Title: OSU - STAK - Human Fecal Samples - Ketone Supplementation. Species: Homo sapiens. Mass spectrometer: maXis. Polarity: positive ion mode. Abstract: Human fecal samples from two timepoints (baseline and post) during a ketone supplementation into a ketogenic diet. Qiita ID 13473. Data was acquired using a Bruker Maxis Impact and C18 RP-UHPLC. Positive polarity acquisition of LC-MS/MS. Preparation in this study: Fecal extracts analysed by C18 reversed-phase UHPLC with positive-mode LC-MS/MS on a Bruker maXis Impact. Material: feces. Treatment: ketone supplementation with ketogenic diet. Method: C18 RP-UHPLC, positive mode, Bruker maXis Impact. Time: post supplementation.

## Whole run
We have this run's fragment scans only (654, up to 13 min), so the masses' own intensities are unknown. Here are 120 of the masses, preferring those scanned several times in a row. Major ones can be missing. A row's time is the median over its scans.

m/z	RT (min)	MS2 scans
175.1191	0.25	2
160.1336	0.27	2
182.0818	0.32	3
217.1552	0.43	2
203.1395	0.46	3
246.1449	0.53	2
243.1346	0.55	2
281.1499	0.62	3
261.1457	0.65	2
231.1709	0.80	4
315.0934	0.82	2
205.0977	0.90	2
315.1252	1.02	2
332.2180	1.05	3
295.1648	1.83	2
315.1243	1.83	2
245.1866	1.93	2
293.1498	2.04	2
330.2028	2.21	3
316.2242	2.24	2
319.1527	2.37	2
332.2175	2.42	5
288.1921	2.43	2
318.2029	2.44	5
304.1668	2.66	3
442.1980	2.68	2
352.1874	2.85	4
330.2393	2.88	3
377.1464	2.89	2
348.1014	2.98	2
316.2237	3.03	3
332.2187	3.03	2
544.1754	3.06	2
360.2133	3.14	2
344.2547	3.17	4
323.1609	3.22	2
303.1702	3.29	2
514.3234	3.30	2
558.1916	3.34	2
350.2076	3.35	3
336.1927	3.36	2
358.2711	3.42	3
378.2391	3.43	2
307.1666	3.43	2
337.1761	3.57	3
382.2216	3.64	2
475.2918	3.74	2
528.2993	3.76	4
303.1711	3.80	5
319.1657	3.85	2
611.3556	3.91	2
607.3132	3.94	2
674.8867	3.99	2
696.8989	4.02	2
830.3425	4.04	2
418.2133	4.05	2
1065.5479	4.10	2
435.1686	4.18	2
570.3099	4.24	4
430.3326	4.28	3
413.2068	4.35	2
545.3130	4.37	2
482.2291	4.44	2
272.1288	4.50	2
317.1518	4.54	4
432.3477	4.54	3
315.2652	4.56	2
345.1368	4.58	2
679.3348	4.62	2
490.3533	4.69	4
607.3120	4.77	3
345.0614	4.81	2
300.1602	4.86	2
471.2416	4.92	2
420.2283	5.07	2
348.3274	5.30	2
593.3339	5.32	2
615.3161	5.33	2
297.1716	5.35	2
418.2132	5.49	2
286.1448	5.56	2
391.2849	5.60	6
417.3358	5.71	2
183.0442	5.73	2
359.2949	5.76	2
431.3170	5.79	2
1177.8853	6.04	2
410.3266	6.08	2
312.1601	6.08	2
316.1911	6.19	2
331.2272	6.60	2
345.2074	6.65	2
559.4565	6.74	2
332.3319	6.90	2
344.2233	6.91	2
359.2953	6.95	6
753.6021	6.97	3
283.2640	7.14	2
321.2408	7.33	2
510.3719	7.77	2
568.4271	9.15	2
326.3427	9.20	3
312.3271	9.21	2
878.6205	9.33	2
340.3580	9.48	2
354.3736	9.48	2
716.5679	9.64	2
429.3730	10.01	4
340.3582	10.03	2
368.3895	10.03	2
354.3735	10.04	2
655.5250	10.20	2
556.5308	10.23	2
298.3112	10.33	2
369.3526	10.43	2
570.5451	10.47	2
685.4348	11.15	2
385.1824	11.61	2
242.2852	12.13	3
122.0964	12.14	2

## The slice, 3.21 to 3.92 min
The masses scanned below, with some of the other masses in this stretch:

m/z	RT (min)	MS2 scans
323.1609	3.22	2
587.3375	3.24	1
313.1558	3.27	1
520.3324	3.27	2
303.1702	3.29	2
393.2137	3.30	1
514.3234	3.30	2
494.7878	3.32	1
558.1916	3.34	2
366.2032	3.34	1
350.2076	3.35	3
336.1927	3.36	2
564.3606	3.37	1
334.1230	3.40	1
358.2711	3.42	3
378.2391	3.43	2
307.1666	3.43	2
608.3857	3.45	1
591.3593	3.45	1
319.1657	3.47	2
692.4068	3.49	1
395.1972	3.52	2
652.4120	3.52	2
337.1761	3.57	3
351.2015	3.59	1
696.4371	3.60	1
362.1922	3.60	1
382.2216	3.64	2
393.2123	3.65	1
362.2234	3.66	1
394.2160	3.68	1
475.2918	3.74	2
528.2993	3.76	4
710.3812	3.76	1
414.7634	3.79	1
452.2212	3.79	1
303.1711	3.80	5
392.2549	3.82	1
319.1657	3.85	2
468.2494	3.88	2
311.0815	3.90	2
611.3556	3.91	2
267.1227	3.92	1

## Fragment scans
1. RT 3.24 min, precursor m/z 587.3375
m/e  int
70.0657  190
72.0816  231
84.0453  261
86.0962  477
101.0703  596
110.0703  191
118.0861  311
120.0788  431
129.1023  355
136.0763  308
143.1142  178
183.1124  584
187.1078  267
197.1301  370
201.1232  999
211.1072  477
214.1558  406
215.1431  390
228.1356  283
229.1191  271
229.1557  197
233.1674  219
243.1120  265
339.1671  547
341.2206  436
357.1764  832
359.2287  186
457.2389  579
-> C26H47N6O9+; most likely C26H46N6O9 as [M+H]+. No structure assigned.

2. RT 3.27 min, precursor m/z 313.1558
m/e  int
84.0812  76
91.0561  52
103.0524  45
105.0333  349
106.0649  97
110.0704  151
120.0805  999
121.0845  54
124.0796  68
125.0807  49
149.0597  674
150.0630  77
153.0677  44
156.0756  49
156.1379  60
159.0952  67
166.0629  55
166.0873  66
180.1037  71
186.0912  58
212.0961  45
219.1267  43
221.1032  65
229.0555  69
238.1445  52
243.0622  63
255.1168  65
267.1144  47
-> C18H21N2O3+; most likely C18H20N2O3 as [M+H]+. No structure assigned.
Ranked candidates for C18H20N2O3 [M+H]+:
  Phe-Phe, NC(Cc1ccccc1)C(=O)NC(Cc1ccccc1)C(=O)O (0.28)
  other (0.72)

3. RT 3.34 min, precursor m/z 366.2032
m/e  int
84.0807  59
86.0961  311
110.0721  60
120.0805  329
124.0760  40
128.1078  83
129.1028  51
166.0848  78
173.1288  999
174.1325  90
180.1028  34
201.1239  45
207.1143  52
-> [M+H]+ of C18H27N3O5; a weak lead is Ser-Leu-Phe, CC(C)CC(NC(=O)C(N)CO)C(=O)NC(Cc1ccccc1)C(=O)O or something close to it.
Ranked candidates for C18H27N3O5 [M+H]+:
  Ser-Leu-Phe, CC(C)CC(NC(=O)C(N)CO)C(=O)NC(Cc1ccccc1)C(=O)O (0.26)
  Ser-Ile-Phe, CCC(C)C(NC(=O)C(N)CO)C(=O)NC(Cc1ccccc1)C(=O)O (0.07)
  other (0.67)

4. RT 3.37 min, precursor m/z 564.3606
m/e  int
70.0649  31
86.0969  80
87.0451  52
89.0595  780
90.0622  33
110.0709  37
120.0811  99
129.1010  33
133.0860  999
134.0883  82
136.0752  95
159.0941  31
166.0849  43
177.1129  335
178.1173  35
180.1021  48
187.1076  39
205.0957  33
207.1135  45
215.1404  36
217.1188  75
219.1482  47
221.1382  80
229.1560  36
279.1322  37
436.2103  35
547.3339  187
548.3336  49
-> Ion formula C24H54NO13+; adduct and structure open.

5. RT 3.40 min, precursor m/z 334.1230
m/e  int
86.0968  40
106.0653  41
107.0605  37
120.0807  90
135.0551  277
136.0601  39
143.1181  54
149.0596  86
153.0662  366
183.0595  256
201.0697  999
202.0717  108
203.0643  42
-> C16H20N3O3S+; most likely C16H19N3O3S as [M+H]+. No structure assigned. Likely class: Carboxylic acids and derivatives.
Ranked candidates for C16H19N3O3S [M+H]+:
  CSCCCc1ncc(C(=O)NC(C(=O)O)c2ccccc2)[nH]1 (in silico) (0.15)
  other (0.85)

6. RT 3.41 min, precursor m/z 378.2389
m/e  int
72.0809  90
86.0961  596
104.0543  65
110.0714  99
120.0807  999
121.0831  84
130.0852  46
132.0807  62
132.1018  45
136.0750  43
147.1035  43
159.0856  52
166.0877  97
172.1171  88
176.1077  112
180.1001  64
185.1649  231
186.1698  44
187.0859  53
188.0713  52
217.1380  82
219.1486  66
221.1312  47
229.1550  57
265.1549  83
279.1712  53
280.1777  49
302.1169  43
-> C20H32N3O4+; most likely C20H31N3O4 as [M+H]+. No structure assigned. This scan alone may not settle the call.
Ranked candidates for C20H31N3O4 [M+H]+:
  Phe-Val-Ile, CCC(C)C(NC(=O)C(NC(=O)C(N)Cc1ccccc1)C(C)C)C(=O)O (0.07)
  Leu-Val-Phe, CC(C)CC(N)C(=O)NC(C(=O)NC(Cc1ccccc1)C(=O)O)C(C)C (0.06)
  Leu-Phe-Val, CC(C)CC(N)C(=O)NC(Cc1ccccc1)C(=O)NC(C(=O)O)C(C)C (0.03)
  other (0.84)

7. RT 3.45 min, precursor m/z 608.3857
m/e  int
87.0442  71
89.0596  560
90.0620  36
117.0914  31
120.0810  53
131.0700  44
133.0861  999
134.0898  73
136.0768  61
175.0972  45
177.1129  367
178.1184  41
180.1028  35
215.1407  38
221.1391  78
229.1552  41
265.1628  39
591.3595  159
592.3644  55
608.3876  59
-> C26H54O14, [M+NH4]+: HO-PEG13-OH or an isomer (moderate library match). O(CCOCCOCCOCCO)CCOCCOCCOCCOCCOCCOCCOCCOCCO

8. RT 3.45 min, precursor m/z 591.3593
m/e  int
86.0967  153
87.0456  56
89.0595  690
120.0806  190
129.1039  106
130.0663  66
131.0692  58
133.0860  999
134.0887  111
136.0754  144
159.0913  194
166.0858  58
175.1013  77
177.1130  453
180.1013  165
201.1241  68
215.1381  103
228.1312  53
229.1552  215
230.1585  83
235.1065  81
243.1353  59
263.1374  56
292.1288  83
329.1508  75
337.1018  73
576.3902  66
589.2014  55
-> Appears at about the same time as scan 7, and together they fit one molecule, C26H54O14, as [M+NH4]+ there and [M+H]+ here. Without that clue: Small ions: 159.0913 C10H11N2+, 133.0860 C6H13O3+, 120.0806 C8H10N+, 89.0595 C4H9O2+, 86.0967 C5H12N+. Formula: undetermined. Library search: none.

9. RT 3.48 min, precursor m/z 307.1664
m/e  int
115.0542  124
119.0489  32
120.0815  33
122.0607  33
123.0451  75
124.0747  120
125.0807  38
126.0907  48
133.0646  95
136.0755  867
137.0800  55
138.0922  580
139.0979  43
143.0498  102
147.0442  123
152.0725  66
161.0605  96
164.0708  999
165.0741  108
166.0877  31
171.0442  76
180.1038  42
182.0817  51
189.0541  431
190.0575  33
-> Best ion formula, uncertain: C16H23N2O4+. This scan alone may not settle the call.

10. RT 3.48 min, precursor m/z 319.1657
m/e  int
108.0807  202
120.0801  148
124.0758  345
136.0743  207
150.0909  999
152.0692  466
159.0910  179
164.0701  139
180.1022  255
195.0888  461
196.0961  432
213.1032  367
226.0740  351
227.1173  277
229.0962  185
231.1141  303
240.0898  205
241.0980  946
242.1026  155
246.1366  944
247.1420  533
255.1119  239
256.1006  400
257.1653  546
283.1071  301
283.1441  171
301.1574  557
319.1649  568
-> Best ion formula, uncertain: C17H23N2O4+.

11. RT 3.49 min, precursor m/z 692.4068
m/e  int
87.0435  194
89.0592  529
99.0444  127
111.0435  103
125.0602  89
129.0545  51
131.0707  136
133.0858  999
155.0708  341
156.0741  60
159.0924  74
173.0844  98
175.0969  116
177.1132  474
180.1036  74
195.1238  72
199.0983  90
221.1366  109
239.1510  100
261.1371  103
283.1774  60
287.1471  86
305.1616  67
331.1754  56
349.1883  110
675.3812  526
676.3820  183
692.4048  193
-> C30H62NO16+; most likely C30H58O16 as [M+NH4]+. No structure assigned.
Ranked candidates for C30H58O16 [M+NH4]+:
  OCCOCCOCCOCCOCCOCCOC1COC2C(OCCOCCOCCOCCOCCOCCO)COC12 (in silico) (0.08)
  O=C(O)CCCCC(=O)OCCOCCOCCOCCOCCOCCOCCOCCOCCOCCOCCOCCO (0.04)
  O=C(CCCCC(=O)OCCOCCOCCOCCOCCOCCO)OCCOCCOCCOCCOCCOCCO (in silico) (0.03)
  other (0.85)

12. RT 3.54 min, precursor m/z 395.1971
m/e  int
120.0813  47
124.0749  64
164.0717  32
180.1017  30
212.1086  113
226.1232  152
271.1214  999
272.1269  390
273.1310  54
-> Best ion formula, uncertain: C23H27N2O4+.

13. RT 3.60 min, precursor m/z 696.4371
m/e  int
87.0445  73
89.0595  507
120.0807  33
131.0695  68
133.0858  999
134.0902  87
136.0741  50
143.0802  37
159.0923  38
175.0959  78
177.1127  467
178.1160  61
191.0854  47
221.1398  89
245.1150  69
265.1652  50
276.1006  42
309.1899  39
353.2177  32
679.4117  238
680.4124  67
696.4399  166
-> Precursor loses NH3 to 679.4117. Likely HO-PEG15-OH, OCCOCCOCCOCCOCCOCCOCCOCCOCCOCCOCCOCCOCCOCCOCCO (C30H62O16, [M+NH4]+).
Ranked candidates for C30H62O16 [M+NH4]+:
  HO-PEG15-OH, OCCOCCOCCOCCOCCOCCOCCOCCOCCOCCOCCOCCOCCOCCOCCO (0.74)
  other (0.26)

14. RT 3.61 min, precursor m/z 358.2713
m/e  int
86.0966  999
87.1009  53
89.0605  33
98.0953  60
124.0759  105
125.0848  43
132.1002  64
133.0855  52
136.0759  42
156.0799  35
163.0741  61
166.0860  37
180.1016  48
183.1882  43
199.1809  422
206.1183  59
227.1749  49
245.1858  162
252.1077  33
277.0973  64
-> C18H36N3O4+; most likely C18H35N3O4 as [M+H]+. No structure assigned.
Ranked candidates for C18H35N3O4 [M+H]+:
  Leu-leu-leu, CC(C)CC(N)C(=O)NC(CC(C)C)C(=O)NC(CC(C)C)C(=O)O (0.15)
  Ile-Ile-Ile, CCC(C)C(N)C(=O)NC(C(=O)NC(C(=O)O)C(C)CC)C(C)CC (0.04)
  other (0.81)

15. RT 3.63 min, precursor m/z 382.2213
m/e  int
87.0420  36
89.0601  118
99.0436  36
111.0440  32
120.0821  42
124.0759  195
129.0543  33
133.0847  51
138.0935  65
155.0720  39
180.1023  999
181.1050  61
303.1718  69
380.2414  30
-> Best ion formula, uncertain: C20H32NO6+. This scan alone may not settle the call.
Ranked candidates for C20H33NO7 [M+H-H2O]+:
  candoxatrilat, COCCOCC(CC1(C(=O)NC2CCC(C(=O)O)CC2)CCCC1)C(=O)O (0.18)
  other (0.82)

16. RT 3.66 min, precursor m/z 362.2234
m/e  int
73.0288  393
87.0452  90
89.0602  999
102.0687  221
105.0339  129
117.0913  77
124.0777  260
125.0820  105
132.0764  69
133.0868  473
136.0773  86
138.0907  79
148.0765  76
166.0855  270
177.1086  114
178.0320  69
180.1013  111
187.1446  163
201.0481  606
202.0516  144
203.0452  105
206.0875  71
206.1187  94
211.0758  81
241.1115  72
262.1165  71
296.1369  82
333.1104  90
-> Small ions: 117.0913 C6H13O2+, 89.0602 C4H9O2+, 73.0288 C3H5O2+. Formula: undetermined. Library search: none.

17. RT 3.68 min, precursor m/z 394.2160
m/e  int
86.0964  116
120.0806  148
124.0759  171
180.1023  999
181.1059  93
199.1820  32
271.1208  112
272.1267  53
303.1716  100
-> Small ions: 124.0759 C7H10NO+, 120.0806 C8H10N+, 86.0964 C5H12N+. Formula: undetermined. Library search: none.

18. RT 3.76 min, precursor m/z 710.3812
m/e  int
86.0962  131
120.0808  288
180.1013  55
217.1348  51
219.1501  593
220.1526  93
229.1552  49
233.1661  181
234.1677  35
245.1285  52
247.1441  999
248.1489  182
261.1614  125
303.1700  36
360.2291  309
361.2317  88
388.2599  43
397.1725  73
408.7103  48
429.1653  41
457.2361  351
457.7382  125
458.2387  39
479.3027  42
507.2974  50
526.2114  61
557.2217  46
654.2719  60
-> Small ions: 120.0808 C8H10N+, 86.0962 C5H12N+. Formula: undetermined. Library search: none.

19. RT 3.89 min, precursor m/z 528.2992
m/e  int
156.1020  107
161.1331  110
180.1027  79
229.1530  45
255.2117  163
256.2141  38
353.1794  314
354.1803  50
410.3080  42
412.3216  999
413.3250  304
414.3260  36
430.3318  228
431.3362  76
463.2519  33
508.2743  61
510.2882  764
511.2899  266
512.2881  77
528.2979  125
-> Precursor loses H2O to 510.2882. C27H46NO7S+; most likely C27H45NO7S as [M+H]+. No structure assigned. Likely class: Steroids and steroid derivatives.

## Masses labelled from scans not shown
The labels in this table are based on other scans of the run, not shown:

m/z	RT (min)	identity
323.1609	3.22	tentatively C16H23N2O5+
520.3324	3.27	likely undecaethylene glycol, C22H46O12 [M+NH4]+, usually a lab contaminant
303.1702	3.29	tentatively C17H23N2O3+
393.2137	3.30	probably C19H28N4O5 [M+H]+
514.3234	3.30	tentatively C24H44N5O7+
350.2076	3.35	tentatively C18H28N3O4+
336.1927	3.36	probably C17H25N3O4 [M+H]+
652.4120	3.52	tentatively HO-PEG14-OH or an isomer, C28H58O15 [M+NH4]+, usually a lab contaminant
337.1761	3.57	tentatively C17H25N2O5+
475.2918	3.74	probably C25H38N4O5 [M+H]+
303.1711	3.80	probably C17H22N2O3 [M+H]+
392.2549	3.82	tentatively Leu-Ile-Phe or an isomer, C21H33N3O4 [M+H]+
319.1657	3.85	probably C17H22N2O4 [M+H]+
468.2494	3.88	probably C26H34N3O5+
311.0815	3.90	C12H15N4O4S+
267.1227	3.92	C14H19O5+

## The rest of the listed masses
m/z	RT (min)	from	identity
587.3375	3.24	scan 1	probably C26H46N6O9 [M+H]+
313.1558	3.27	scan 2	probably C18H20N2O3 [M+H]+
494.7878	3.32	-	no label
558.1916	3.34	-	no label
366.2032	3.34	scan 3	tentatively Ser-Leu-Phe or an isomer, C18H27N3O5 [M+H]+
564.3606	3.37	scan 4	C24H54NO13+, in a PEG-type series, so probably a contaminant
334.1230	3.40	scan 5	probably C16H19N3O3S [M+H]+
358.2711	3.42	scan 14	probably C18H35N3O4 [M+H]+
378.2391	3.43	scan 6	probably C20H31N3O4 [M+H]+
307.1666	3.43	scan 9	tentatively C16H23N2O4+
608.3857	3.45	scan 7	tentatively HO-PEG13-OH or an isomer, C26H54O14 [M+NH4]+, usually a lab contaminant
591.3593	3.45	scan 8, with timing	probably [M+H]+ of the molecule that gives 608.3857 (tentatively HO-PEG13-OH or an isomer), usually a lab contaminant
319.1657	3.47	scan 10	tentatively C17H23N2O4+
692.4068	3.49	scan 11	probably C30H58O16 [M+NH4]+
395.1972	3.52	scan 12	tentatively C23H27N2O4+
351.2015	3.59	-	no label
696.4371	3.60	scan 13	likely HO-PEG15-OH, C30H62O16 [M+NH4]+, usually a lab contaminant
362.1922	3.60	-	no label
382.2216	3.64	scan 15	tentatively C20H32NO6+
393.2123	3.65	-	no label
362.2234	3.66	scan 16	no label
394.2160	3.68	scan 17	no label
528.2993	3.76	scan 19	probably C27H45NO7S [M+H]+
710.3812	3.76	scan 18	no label
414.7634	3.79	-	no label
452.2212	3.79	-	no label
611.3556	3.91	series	likely an ethoxylated polymer, one of a series 44.026 Da apart in neutral mass

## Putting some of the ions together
- At 3.45 min, 2 masses probably come from one molecule, tentatively HO-PEG13-OH or an isomer (C26H54O14), usually a lab contaminant: 608.3857 [M+NH4]+ and 591.3593 [M+H]+.